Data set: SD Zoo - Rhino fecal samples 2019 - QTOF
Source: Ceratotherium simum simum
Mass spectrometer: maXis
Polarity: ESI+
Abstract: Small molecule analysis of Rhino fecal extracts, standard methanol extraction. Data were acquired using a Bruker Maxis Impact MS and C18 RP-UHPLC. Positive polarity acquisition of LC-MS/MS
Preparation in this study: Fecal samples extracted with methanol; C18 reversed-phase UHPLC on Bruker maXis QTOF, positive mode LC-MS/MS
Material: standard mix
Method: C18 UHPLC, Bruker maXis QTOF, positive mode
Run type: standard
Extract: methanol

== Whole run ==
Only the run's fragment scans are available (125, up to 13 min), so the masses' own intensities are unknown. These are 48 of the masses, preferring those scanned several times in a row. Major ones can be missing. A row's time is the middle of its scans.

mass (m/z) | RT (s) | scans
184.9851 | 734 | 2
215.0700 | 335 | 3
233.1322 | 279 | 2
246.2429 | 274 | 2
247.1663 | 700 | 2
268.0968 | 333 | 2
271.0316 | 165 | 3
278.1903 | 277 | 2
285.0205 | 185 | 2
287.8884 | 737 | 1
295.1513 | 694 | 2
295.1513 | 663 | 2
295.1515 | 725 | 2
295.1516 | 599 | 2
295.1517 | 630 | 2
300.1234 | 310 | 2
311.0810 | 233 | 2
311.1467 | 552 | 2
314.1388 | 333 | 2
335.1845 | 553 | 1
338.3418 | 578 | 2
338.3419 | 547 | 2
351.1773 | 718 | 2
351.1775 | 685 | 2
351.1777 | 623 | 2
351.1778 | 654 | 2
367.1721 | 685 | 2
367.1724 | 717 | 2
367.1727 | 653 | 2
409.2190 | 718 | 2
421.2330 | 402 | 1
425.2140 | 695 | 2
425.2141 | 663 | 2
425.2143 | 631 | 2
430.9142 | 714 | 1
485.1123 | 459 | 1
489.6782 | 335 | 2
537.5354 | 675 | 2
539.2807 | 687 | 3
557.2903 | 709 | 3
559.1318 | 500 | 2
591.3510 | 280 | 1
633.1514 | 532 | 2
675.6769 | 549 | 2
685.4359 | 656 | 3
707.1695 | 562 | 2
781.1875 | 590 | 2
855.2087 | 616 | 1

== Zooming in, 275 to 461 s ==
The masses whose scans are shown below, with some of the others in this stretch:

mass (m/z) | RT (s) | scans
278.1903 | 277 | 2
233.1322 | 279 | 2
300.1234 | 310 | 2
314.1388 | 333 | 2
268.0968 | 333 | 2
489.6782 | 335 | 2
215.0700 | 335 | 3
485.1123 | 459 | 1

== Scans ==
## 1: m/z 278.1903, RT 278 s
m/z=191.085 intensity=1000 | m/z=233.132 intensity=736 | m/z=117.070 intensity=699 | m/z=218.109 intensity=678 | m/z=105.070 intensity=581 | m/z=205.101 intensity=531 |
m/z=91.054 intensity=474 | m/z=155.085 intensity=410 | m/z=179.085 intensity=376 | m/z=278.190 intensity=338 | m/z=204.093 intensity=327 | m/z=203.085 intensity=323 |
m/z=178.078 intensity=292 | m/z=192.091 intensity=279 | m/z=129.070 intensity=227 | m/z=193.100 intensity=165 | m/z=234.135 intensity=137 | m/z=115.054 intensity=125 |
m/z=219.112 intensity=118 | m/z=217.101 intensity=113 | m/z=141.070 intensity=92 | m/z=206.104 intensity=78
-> Amitriptyline, C20H23N, [M+H]+, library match (level 2). SMILES CN(C)CCC=C1c2ccccc2CCc2ccccc21.
Annotated peaks:
  91.054 C7H7+ benzyl/tropylium
  105.070 C8H9+
  115.054 C9H7+
  117.070 C9H9+
  129.070 C10H9+
  141.070 C11H9+
  155.085 C12H11+
  179.085 C14H11+
  191.085 C15H11+
  193.100 C15H13+
  205.101 C16H13+ from *C=C1c2ccccc2CCc2ccccc21
  233.132 C18H17+
  278.190 precursor

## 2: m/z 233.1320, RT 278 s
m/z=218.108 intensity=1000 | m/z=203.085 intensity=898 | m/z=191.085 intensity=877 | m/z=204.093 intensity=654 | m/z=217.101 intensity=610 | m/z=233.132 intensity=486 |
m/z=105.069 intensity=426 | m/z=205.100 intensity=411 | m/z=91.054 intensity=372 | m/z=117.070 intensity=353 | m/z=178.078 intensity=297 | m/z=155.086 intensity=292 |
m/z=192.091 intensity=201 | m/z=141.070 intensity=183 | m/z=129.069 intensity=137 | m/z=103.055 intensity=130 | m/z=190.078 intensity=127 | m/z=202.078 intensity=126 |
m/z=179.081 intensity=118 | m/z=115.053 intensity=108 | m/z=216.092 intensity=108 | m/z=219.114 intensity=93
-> Composition C18H17+; not identified further. Likely class: Dibenzocycloheptenes.
Annotated peaks:
  91.054 C7H7+
  103.055 C8H7+
  105.069 C8H9+
  115.053 C9H7+
  117.070 C9H9+
  129.069 C10H9+
  141.070 C11H9+
  155.086 C12H11+
  191.085 C15H11+
  203.085 C16H11+
  205.100 C16H13+
  217.101 C17H13+
  233.132 precursor

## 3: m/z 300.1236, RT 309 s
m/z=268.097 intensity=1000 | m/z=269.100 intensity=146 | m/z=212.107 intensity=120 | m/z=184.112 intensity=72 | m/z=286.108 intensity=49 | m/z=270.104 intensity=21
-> Ion C17H18NO4+, likely [M+H]+ of C17H17NO4; structure open. Likely class: Coumarins and derivatives.
Annotated peaks:
  184.112 C13H14N+
  212.107 C14H14NO+
  268.097 C16H14NO3+
  286.108 C16H16NO4+
Chance of each structure for C17H17NO4 [M+H]+:
  COC(=O)c1cc2cc3c4c(c2oc1=O)CCCN4CCC3 (in silico) (0.20)
  something else (0.80)

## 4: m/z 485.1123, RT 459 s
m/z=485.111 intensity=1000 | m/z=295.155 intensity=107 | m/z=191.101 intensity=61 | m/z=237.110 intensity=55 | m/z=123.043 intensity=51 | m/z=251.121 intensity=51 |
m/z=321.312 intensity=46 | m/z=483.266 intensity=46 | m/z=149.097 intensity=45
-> Composition C23H21F3N2NaO3S+; not identified further. This ion alone may not settle the call.
Annotated peaks:
  149.097 C7H14FO2+
  485.111 precursor

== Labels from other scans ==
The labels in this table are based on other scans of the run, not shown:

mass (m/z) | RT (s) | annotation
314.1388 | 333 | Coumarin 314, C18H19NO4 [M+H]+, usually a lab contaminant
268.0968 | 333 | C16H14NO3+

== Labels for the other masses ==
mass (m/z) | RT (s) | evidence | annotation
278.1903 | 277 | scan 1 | putatively Amitriptyline, C20H23N [M+H]+
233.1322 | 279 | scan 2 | C18H17+
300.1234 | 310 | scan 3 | probably C17H17NO4 [M+H]+
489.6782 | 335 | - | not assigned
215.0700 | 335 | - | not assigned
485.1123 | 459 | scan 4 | probably C23H21F3N2NaO3S+